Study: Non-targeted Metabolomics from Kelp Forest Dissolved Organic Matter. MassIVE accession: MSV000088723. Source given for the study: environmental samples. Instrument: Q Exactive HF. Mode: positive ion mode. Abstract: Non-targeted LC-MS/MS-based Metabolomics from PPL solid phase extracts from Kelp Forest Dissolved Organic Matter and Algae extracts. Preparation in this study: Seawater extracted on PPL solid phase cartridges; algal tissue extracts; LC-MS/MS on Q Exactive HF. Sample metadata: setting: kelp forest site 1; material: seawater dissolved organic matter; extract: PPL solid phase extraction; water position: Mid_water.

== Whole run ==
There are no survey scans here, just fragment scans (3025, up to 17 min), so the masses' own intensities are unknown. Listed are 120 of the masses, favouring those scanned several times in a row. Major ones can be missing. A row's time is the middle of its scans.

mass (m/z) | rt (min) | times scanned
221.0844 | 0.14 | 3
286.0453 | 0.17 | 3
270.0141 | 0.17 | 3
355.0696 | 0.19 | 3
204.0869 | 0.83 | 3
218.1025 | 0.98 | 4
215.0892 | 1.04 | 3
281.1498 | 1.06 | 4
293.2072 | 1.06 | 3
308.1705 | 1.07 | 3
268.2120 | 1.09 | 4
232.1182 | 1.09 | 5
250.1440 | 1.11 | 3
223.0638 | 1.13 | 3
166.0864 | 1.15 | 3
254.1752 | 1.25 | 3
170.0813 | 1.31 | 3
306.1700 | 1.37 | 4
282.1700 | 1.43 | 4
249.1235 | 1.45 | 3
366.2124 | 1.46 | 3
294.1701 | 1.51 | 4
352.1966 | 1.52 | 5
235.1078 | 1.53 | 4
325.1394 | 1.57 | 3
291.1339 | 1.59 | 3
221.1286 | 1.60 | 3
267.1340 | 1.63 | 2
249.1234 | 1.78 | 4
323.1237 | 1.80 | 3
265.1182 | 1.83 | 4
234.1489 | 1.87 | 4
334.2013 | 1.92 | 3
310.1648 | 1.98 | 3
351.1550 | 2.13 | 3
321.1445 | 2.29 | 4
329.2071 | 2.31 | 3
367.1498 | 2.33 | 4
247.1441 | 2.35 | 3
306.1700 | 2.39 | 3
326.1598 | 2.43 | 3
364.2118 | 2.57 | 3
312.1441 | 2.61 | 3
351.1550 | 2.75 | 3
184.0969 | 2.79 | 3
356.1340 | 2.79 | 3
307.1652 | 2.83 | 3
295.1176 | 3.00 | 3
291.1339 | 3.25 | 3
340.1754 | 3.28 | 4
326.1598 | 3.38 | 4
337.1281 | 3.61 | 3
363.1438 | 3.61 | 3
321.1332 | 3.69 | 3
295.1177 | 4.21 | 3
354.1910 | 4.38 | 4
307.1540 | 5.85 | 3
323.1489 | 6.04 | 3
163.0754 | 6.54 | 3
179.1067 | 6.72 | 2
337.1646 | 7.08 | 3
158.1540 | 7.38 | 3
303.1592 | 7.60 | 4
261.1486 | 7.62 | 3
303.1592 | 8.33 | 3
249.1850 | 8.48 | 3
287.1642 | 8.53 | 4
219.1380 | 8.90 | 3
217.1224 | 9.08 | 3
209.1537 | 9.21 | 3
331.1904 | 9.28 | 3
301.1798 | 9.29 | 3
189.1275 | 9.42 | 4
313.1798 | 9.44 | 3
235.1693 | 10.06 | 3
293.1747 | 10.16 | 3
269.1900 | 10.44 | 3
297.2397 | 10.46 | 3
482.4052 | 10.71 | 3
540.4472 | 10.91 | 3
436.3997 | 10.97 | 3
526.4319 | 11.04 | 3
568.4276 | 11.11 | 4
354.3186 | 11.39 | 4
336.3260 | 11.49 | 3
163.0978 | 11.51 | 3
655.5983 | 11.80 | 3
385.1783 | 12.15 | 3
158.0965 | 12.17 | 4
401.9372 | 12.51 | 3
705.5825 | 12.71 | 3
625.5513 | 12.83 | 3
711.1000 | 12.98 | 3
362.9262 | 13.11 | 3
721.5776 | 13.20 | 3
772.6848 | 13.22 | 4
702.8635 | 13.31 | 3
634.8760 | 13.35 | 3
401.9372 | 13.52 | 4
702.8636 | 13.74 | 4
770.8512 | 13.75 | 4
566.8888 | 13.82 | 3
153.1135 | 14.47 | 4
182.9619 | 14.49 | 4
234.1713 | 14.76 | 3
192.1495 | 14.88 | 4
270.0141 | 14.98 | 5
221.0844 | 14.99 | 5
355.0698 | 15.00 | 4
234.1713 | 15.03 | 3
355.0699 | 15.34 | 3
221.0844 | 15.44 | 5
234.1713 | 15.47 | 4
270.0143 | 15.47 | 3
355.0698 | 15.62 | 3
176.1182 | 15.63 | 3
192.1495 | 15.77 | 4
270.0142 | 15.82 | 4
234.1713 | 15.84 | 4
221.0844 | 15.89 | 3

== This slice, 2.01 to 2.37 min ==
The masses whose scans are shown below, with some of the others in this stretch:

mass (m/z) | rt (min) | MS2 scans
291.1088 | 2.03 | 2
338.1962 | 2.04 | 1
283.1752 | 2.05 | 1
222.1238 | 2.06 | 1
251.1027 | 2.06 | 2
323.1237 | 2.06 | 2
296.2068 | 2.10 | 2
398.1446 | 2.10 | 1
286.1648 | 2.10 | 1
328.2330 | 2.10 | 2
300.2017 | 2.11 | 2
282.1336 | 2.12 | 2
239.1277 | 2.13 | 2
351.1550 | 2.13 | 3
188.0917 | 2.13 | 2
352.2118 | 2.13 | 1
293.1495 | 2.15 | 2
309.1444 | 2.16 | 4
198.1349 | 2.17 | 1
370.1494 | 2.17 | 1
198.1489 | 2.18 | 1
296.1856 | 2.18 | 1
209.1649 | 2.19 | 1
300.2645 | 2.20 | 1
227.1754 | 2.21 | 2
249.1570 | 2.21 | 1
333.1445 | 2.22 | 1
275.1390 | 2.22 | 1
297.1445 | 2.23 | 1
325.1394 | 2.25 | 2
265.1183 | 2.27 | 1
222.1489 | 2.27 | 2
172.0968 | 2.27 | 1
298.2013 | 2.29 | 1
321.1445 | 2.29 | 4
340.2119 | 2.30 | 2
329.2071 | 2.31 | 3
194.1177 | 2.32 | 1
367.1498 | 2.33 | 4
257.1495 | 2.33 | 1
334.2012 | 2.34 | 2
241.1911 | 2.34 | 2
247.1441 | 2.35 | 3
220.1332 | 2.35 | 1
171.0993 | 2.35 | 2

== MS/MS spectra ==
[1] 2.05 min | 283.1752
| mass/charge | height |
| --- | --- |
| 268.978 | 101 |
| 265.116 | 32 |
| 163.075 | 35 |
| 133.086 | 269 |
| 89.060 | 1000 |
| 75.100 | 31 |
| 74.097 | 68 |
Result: [M+H]+ of C12H26O7, probably Hexaethylene glycol, OCCOCCOCCOCCOCCOCCO. Class: Organooxygen compounds.
Possible structures for C12H26O7 [M+H]+ (probability): 0.78 Hexaethylene glycol, OCCOCCOCCOCCOCCOCCO; 0.22 none of these
Peak formulas, by exact mass: 133.086 C6H13O3+; 89.060 C4H9O2+

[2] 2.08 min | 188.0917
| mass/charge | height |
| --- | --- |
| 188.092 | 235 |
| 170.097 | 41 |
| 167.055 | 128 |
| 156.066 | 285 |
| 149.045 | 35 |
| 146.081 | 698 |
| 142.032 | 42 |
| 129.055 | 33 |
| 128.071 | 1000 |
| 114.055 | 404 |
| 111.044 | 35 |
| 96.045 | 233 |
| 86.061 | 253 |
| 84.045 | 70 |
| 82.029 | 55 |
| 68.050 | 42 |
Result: Composition C8H14NO4+; not identified further. Class: Organooxygen compounds.
Peak formulas, by exact mass: 188.092 C8H14NO4+ precursor; 156.066 C7H10NO3+ loss of CH4O; 146.081 C6H12NO3+ loss of C2H2O; 128.071 C6H10NO2+ loss of C2H4O2; 114.055 C5H8NO2+ loss of C3H6O2; 96.045 C5H6NO+ loss of C3H8O3; 86.061 C4H8NO+; 84.045 C4H6NO+; 82.029 C4H4NO+; 68.050 C4H6N+

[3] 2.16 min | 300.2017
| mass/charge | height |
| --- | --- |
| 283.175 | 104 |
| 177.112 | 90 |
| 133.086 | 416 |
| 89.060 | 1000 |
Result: Elutes with scan 1, and together they fit one molecule, C12H26O7, as [M+H]+ there and [M+NH4]+ here. Hexaethylene glycol, OCCOCCOCCOCCOCCOCCO; C12H26O7, [M+NH4]+. No standard was run. Class: Organooxygen compounds.
Possible structures for C12H26O7 [M+NH4]+ (probability): 0.94 Hexaethylene glycol, OCCOCCOCCOCCOCCOCCO; 0.06 none of these
Peak formulas, by exact mass: 283.175 C12H27O7+ loss of NH3; 133.086 C6H13O3+; 89.060 C4H9O2+

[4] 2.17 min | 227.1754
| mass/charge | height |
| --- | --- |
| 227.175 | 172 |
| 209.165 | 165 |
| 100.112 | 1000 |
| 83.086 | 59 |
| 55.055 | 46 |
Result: Composition C12H23N2O2+; not identified further.
Peak formulas, by exact mass: 227.175 C12H23N2O2+ precursor; 209.165 C12H21N2O+ loss of H2O; 100.112 C6H14N+; 83.086 C6H11+; 55.055 C4H7+

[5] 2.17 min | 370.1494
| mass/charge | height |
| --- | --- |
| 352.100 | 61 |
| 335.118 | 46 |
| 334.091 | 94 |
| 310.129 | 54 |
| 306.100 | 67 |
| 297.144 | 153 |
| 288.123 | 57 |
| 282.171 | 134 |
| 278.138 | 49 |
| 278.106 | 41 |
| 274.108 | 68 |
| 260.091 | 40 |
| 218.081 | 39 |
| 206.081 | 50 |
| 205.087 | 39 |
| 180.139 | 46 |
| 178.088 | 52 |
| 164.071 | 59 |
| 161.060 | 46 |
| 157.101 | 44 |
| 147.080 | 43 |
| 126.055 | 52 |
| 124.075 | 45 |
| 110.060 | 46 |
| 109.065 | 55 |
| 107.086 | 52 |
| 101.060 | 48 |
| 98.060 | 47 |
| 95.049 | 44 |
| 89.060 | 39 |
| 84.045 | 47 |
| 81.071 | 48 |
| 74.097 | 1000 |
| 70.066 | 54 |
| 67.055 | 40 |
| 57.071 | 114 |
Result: Small ions: 126.055 C6H8NO2+, 109.065 C7H9O+, 74.097 C4H12N+. Tentative formulas, best first: C17H24NO8+ 0.38. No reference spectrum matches.

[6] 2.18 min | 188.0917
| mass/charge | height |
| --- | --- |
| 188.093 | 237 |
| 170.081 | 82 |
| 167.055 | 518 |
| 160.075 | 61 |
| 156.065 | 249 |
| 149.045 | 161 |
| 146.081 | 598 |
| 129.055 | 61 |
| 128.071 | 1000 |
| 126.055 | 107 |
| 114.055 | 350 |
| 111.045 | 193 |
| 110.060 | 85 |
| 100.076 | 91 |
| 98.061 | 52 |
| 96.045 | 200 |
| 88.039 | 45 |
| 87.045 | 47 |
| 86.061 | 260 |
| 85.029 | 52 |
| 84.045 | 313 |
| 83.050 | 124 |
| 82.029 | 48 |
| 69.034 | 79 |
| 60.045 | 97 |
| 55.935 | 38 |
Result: Composition C8H14NO4+; not identified further. Class: Organooxygen compounds.
Peak formulas, by exact mass: 188.093 C8H14NO4+ precursor; 170.081 C8H12NO3+ loss of H2O; 156.065 C7H10NO3+ loss of CH4O; 146.081 C6H12NO3+ loss of C2H2O; 129.055 C6H9O3+ loss of C2H5NO; 128.071 C6H10NO2+ loss of C2H4O2; 126.055 C6H8NO2+ loss of C2H6O2; 114.055 C5H8NO2+ loss of C3H6O2; 111.045 C6H7O2+ loss of C2H7NO2; 110.060 C6H8NO+ loss of C2H6O3; 100.076 C5H10NO+ loss of C3H4O3; 98.061 C5H8NO+ loss of C3H6O3; 96.045 C5H6NO+ loss of C3H8O3; 88.039 C3H6NO2+; 87.045 C4H7O2+; 86.061 C4H8NO+; 85.029 C4H5O2+; 84.045 C4H6NO+; 83.050 C5H7O+; 82.029 C4H4NO+; 69.034 C4H5O+; 60.045 C2H6NO+

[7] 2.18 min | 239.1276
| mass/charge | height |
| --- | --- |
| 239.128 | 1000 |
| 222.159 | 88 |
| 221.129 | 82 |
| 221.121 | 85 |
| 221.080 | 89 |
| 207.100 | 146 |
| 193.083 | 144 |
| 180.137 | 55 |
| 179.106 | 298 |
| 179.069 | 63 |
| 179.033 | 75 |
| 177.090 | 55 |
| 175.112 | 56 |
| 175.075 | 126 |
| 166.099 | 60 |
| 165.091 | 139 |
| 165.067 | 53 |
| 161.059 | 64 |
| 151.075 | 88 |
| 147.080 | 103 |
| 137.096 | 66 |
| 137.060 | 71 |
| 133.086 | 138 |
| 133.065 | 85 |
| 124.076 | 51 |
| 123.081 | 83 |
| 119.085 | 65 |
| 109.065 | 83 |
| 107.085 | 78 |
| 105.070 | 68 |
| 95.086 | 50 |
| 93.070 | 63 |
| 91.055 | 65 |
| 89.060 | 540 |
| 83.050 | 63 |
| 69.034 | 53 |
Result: Composition C13H19O4+; not identified further.
Peak formulas, by exact mass: 239.128 C13H19O4+ precursor; 175.112 C12H15O+ loss of CH2O2 + H2O; 175.075 C11H11O2+; 166.099 C10H14O2+•; 165.091 C10H13O2+ loss of C3H6O2; 161.059 C10H9O2+; 151.075 C9H11O2+ loss of C4H8O2; 147.080 C10H11O+ loss of C3H8O3; 137.096 C9H13O+; 137.060 C8H9O2+; 133.086 C6H13O3+; 133.065 C9H9O+; 123.081 C8H11O+; 119.085 C9H11+; 109.065 C7H9O+; 107.085 C8H11+; 105.070 C8H9+; 95.086 C7H11+; 93.070 C7H9+; 91.055 C7H7+; 89.060 C4H9O2+; 83.050 C5H7O+; 69.034 C4H5O+

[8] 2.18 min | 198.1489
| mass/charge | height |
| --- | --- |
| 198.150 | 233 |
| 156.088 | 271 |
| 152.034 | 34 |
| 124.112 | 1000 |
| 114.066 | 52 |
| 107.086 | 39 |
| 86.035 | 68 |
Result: Composition C11H20NO2+; not identified further.
Peak formulas, by exact mass: 198.150 C11H20NO2+ precursor; 124.112 C8H14N+ loss of C3H6O2

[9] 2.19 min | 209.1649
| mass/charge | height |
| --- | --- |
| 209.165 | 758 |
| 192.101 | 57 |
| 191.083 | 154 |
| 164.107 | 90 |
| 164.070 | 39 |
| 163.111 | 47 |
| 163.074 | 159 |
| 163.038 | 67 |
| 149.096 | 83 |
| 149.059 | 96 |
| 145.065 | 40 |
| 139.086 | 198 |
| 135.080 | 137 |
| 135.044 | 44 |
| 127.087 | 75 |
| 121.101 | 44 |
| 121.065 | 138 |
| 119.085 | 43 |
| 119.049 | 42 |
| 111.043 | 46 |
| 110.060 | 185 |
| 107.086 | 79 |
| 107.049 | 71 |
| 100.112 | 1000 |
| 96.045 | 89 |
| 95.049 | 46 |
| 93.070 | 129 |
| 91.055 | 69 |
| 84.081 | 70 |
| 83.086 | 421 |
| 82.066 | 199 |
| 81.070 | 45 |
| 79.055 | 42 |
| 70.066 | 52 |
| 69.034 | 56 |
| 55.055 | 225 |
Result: Composition C12H21N2O+; not identified further.
Peak formulas, by exact mass: 209.165 C12H21N2O+ precursor; 164.107 C10H14NO+ loss of C2H7N; 149.096 C10H13O+ loss of C2H8N2; 139.086 C7H11N2O+ loss of C5H10; 135.080 C9H11O+ loss of C3H10N2; 127.087 C6H11N2O+ loss of C6H10; 121.101 C9H13+ loss of C3H8N2O; 121.065 C8H9O+ loss of C4H12N2; 119.085 C9H11+ loss of C3H10N2O; 110.060 C6H8NO+ loss of C6H13N; 107.086 C8H11+; 107.049 C7H7O+; 100.112 C6H14N+; 96.045 C5H6NO+; 95.049 C6H7O+; 93.070 C7H9+; 91.055 C7H7+; 84.081 C5H10N+; 83.086 C6H11+; 82.066 C5H8N+; 81.070 C6H9+; 79.055 C6H7+; 70.066 C4H8N+; 69.034 C4H5O+; 55.055 C4H7+

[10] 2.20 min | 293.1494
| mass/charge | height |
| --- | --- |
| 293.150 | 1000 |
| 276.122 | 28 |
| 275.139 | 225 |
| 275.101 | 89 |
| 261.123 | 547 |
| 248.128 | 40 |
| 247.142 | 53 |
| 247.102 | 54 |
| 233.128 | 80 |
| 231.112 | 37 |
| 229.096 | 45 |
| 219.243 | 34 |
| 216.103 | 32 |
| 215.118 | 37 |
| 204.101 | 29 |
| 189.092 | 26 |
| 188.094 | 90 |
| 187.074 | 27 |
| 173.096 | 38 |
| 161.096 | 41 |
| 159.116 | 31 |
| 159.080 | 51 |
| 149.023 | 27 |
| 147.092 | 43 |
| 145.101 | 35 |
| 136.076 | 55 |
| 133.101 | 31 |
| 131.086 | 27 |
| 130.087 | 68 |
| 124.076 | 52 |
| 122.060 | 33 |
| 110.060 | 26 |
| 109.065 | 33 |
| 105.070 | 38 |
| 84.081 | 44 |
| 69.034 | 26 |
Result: Composition C15H21N2O4+; not identified further.
Peak formulas, by exact mass: 293.150 C15H21N2O4+ precursor; 261.123 C14H17N2O3+ loss of CH4O; 216.103 C13H14NO2+ loss of C2H7NO2; 215.118 C13H15N2O+ loss of C2H6O3; 189.092 C12H13O2+; 188.094 C11H12N2O+•; 173.096 C12H13O+; 161.096 C11H13O+; 159.116 C12H15+; 159.080 C11H11O+; 149.023 C8H5O3+; 147.092 C9H11N2+; 145.101 C11H13+; 136.076 C8H10NO+; 133.101 C10H13+; 131.086 C10H11+; 130.087 C6H12NO2+; 124.076 C7H10NO+; 122.060 C7H8NO+; 110.060 C6H8NO+; 109.065 C7H9O+; 105.070 C8H9+; 84.081 C5H10N+; 69.034 C4H5O+

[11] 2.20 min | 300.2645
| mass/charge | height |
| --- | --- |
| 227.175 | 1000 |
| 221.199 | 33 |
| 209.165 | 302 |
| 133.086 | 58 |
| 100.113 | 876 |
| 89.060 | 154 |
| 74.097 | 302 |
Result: Tentative formulas, best first: C16H34N3O2+ 0.60. Top candidate: [M+H]+ of C16H33N3O2. If C16H34N3O2+: fragment formulas: 227.175 C12H23N2O2+, 100.113 C6H14N+, 74.097 C4H12N+. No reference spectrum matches.

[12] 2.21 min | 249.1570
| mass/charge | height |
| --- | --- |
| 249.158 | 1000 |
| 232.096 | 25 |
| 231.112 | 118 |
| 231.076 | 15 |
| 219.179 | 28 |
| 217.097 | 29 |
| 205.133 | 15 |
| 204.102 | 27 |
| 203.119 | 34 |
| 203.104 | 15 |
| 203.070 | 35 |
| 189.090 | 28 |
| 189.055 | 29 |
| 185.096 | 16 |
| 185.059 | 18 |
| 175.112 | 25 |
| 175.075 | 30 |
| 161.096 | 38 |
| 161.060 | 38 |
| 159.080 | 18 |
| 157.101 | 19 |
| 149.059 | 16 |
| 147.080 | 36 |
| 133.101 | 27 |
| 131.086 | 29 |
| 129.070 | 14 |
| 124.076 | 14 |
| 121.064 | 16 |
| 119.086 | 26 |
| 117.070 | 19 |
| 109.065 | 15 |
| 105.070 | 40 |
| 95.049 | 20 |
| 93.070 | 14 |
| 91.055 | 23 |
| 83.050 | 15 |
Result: Ion formula probably C12H22N2NaO2+. This ion alone may not settle the call.

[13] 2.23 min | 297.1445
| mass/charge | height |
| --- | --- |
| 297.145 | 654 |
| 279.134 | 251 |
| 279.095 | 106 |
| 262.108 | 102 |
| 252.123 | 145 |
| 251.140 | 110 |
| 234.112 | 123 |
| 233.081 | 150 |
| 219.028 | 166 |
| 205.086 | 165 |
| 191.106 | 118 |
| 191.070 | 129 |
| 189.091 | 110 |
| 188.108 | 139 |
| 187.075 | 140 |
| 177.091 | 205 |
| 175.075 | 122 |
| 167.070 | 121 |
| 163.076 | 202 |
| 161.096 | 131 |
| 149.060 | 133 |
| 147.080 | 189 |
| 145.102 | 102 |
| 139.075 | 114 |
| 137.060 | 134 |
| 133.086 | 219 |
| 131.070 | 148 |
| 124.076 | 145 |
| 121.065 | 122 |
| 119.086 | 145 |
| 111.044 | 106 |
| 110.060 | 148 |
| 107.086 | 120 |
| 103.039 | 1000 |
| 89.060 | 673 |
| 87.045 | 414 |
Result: Composition C14H21N2O5+; not identified further.
Peak formulas, by exact mass: 297.145 C14H21N2O5+ precursor; 279.134 C14H19N2O4+ loss of H2O; 262.108 C14H16NO4+ loss of H2O + NH3; 252.123 C13H18NO4+ loss of CH3NO; 251.140 C13H19N2O3+ loss of CH2O2; 234.112 C13H16NO3+ loss of CH5NO2; 233.081 C13H13O4+; 205.086 C12H13O3+ loss of C2H8N2O2; 191.070 C11H11O3+; 189.091 C12H13O2+; 188.108 C12H14NO+; 187.075 C12H11O2+; 177.091 C11H13O2+; 175.075 C11H11O2+; 167.070 C9H11O3+; 163.076 C10H11O2+; 161.096 C11H13O+; 149.060 C9H9O2+; 147.080 C10H11O+; 145.102 C11H13+; 139.075 C8H11O2+; 137.060 C8H9O2+; 133.086 C6H13O3+; 131.070 C6H11O3+; 124.076 C7H10NO+; 121.065 C8H9O+; 119.086 C9H11+; 111.044 C6H7O2+; 110.060 C6H8NO+; 107.086 C8H11+; 103.039 C4H7O3+; 89.060 C4H9O2+; 87.045 C4H7O2+

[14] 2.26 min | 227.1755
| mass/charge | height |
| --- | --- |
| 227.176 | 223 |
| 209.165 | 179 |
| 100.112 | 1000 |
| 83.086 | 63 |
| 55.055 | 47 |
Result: Composition C12H23N2O2+; not identified further.
Peak formulas, by exact mass: 227.176 C12H23N2O2+ precursor; 209.165 C12H21N2O+ loss of H2O; 100.112 C6H14N+; 83.086 C6H11+; 55.055 C4H7+

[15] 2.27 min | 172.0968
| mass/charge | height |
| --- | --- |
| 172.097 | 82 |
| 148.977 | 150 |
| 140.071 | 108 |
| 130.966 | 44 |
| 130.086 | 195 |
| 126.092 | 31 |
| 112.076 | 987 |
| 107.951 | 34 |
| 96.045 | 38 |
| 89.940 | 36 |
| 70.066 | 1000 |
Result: Likely formula C8H13NO3 ([M+H]+, ion C8H14NO3+).
Peak formulas, by exact mass: 172.097 C8H14NO3+ precursor; 140.071 C7H10NO2+ loss of CH4O; 130.086 C6H12NO2+ loss of C2H2O; 112.076 C6H10NO+ loss of C2H4O2; 70.066 C4H8N+

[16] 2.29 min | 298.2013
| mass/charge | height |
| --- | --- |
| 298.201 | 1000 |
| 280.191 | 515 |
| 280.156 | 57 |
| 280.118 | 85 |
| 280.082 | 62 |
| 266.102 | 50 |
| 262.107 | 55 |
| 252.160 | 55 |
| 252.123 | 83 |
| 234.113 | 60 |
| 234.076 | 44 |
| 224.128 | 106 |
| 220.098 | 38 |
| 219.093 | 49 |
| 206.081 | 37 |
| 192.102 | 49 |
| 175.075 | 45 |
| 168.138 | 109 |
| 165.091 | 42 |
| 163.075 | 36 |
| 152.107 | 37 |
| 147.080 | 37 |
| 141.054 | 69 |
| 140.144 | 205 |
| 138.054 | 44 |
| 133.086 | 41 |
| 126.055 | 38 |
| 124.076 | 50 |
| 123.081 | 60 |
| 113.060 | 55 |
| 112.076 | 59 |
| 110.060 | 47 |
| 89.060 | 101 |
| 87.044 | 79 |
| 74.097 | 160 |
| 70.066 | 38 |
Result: Composition C16H28NO4+; not identified further.
Peak formulas, by exact mass: 298.201 C16H28NO4+ precursor; 280.191 C16H26NO3+ loss of H2O; 252.160 C14H22NO3+ loss of C2H6O; 224.128 C12H18NO3+ loss of C4H10O; 168.138 C10H18NO+; 165.091 C10H13O2+; 163.075 C10H11O2+; 152.107 C9H14NO+; 147.080 C10H11O+; 141.054 C7H9O3+; 140.144 C9H18N+; 126.055 C6H8NO2+; 124.076 C7H10NO+; 123.081 C8H11O+; 113.060 C6H9O2+; 112.076 C6H10NO+; 110.060 C6H8NO+; 87.044 C4H7O2+; 74.097 C4H12N+; 70.066 C4H8N+

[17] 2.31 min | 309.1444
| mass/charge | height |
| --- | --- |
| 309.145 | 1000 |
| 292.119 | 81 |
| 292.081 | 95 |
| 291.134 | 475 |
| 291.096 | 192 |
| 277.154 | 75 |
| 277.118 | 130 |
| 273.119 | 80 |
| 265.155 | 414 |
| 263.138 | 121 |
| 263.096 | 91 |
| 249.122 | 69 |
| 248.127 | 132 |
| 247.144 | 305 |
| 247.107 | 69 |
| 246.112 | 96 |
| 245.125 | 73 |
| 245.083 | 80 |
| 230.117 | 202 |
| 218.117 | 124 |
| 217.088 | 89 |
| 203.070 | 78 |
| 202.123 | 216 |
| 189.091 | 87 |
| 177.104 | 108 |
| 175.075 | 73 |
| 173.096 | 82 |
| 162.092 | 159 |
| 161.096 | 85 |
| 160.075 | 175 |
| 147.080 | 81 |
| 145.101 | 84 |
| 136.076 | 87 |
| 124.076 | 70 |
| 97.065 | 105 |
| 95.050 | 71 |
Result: Composition C15H21N2O5+; not identified further.
Peak formulas, by exact mass: 309.145 C15H21N2O5+ precursor; 292.119 C15H18NO5+ loss of NH3; 291.134 C15H19N2O4+ loss of H2O; 277.118 C14H17N2O4+ loss of CH4O; 265.155 C14H21N2O3+ loss of CO2; 247.144 C14H19N2O2+ loss of CH2O3; 230.117 C14H16NO2+ loss of CH5NO3; 203.070 C12H11O3+; 202.123 C13H16NO+; 189.091 C12H13O2+; 175.075 C11H11O2+; 173.096 C12H13O+; 162.092 C10H12NO+; 161.096 C11H13O+; 160.075 C10H10NO+; 147.080 C10H11O+; 145.101 C11H13+; 136.076 C8H10NO+; 124.076 C7H10NO+; 97.065 C6H9O+; 95.050 C6H7O+

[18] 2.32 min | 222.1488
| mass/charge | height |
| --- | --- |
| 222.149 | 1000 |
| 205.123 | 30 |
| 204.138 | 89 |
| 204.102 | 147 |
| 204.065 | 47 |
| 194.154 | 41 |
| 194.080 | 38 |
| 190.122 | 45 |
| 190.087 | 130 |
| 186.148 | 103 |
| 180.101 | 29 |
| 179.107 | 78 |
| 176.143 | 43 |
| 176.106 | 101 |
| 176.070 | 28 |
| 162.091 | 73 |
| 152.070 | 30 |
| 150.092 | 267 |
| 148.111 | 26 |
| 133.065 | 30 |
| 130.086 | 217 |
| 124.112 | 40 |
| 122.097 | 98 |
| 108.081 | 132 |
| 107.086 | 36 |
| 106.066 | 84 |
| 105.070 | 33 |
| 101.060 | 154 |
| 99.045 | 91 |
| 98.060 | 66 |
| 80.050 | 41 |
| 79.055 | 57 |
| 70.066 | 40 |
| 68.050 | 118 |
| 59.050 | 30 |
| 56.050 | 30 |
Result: Composition C13H20NO2+; not identified further.
Peak formulas, by exact mass: 222.149 C13H20NO2+ precursor; 205.123 C13H17O2+ loss of NH3; 194.154 C12H20NO+ loss of CO; 179.107 C11H15O2+ loss of C2H5N; 176.143 C12H18N+ loss of CH2O2; 162.091 C10H12NO+ loss of C3H8O; 152.070 C8H10NO2+ loss of C5H10; 150.092 C9H12NO+ loss of C4H8O; 148.111 C10H14N+ loss of C3H6O2; 133.065 C9H9O+ loss of C4H11NO; 130.086 C6H12NO2+ loss of C7H8; 124.112 C8H14N+ loss of C5H6O2; 122.097 C8H12N+; 108.081 C7H10N+; 107.086 C8H11+; 106.066 C7H8N+; 105.070 C8H9+; 101.060 C5H9O2+; 99.045 C5H7O2+; 98.060 C5H8NO+; 80.050 C5H6N+; 79.055 C6H7+; 70.066 C4H8N+; 68.050 C4H6N+; 59.050 C3H7O+; 56.050 C3H6N+

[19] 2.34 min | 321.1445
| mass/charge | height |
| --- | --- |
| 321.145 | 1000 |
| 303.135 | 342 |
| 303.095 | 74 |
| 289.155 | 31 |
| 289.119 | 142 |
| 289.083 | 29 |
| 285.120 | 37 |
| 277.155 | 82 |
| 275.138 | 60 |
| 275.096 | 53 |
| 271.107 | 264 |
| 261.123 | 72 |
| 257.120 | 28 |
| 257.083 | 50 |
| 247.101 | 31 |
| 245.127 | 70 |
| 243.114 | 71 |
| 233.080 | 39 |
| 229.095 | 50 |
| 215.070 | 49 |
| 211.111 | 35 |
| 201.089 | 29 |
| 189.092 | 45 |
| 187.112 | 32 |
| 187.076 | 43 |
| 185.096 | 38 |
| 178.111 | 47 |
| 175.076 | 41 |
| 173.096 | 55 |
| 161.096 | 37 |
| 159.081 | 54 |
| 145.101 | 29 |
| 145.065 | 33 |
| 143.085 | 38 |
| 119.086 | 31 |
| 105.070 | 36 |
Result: Composition C16H21N2O5+; not identified further.
Peak formulas, by exact mass: 321.145 C16H21N2O5+ precursor; 303.135 C16H19N2O4+ loss of H2O; 289.119 C15H17N2O4+ loss of CH4O; 277.155 C15H21N2O3+ loss of CO2; 271.107 C15H15N2O3+; 243.114 C14H15N2O2+ loss of C2H6O3; 229.095 C10H15NO5+•; 215.070 C13H11O3+; 189.092 C12H13O2+; 187.112 C13H15O+; 187.076 C12H11O2+; 185.096 C13H13O+; 178.111 C10H14N2O+•; 175.076 C11H11O2+; 173.096 C12H13O+; 161.096 C11H13O+; 159.081 C11H11O+; 145.101 C11H13+; 145.065 C10H9O+; 143.085 C11H11+; 119.086 C9H11+; 105.070 C8H9+

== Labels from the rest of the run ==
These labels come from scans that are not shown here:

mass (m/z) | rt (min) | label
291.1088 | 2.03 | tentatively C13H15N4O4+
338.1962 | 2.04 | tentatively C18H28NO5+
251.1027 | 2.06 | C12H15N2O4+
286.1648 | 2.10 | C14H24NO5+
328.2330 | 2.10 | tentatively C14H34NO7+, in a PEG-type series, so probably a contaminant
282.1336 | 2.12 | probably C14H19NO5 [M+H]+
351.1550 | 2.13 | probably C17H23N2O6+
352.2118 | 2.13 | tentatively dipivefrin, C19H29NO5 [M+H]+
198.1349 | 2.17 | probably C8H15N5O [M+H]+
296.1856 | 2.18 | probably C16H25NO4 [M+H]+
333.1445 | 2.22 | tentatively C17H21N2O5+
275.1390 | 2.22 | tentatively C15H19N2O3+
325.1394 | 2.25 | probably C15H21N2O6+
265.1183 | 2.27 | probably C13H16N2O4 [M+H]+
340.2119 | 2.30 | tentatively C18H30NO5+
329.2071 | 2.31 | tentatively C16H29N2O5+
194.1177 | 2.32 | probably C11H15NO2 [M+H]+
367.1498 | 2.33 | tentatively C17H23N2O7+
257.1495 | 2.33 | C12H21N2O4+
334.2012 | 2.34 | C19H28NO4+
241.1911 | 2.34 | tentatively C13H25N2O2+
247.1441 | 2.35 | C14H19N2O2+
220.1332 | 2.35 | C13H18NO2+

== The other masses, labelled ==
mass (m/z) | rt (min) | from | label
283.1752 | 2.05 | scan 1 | likely Hexaethylene glycol, C12H26O7 [M+H]+, usually a lab contaminant
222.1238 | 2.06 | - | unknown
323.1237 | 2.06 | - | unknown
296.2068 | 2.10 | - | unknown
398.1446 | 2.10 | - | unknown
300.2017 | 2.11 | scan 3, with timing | probably [M+NH4]+ of the molecule that gives 283.1752 (likely Hexaethylene glycol), usually a lab contaminant
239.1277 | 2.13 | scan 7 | C13H19O4+
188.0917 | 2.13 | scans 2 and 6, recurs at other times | C8H14NO4+ (perhaps background, or a peak's tail)
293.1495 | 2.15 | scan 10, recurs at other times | C15H21N2O4+ (perhaps background, or a peak's tail)
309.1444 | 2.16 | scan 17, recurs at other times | C15H21N2O5+ (perhaps background, or a peak's tail)
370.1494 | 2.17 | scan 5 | unknown
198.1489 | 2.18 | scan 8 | C11H20NO2+
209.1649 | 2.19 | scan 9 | C12H21N2O+
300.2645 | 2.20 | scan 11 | unknown
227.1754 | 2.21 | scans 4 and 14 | C12H23N2O2+
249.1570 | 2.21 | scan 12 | tentatively C12H22N2NaO2+
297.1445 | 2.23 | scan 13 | C14H21N2O5+
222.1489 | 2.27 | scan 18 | C13H20NO2+
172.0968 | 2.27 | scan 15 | probably C8H13NO3 [M+H]+
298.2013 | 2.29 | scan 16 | C16H28NO4+
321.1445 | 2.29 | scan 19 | C16H21N2O5+
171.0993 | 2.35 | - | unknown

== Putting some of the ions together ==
- At 2.05 min, 2 masses probably come from one molecule, likely Hexaethylene glycol (C12H26O7), usually a lab contaminant: 283.1752 [M+H]+ and 300.2017 [M+NH4]+.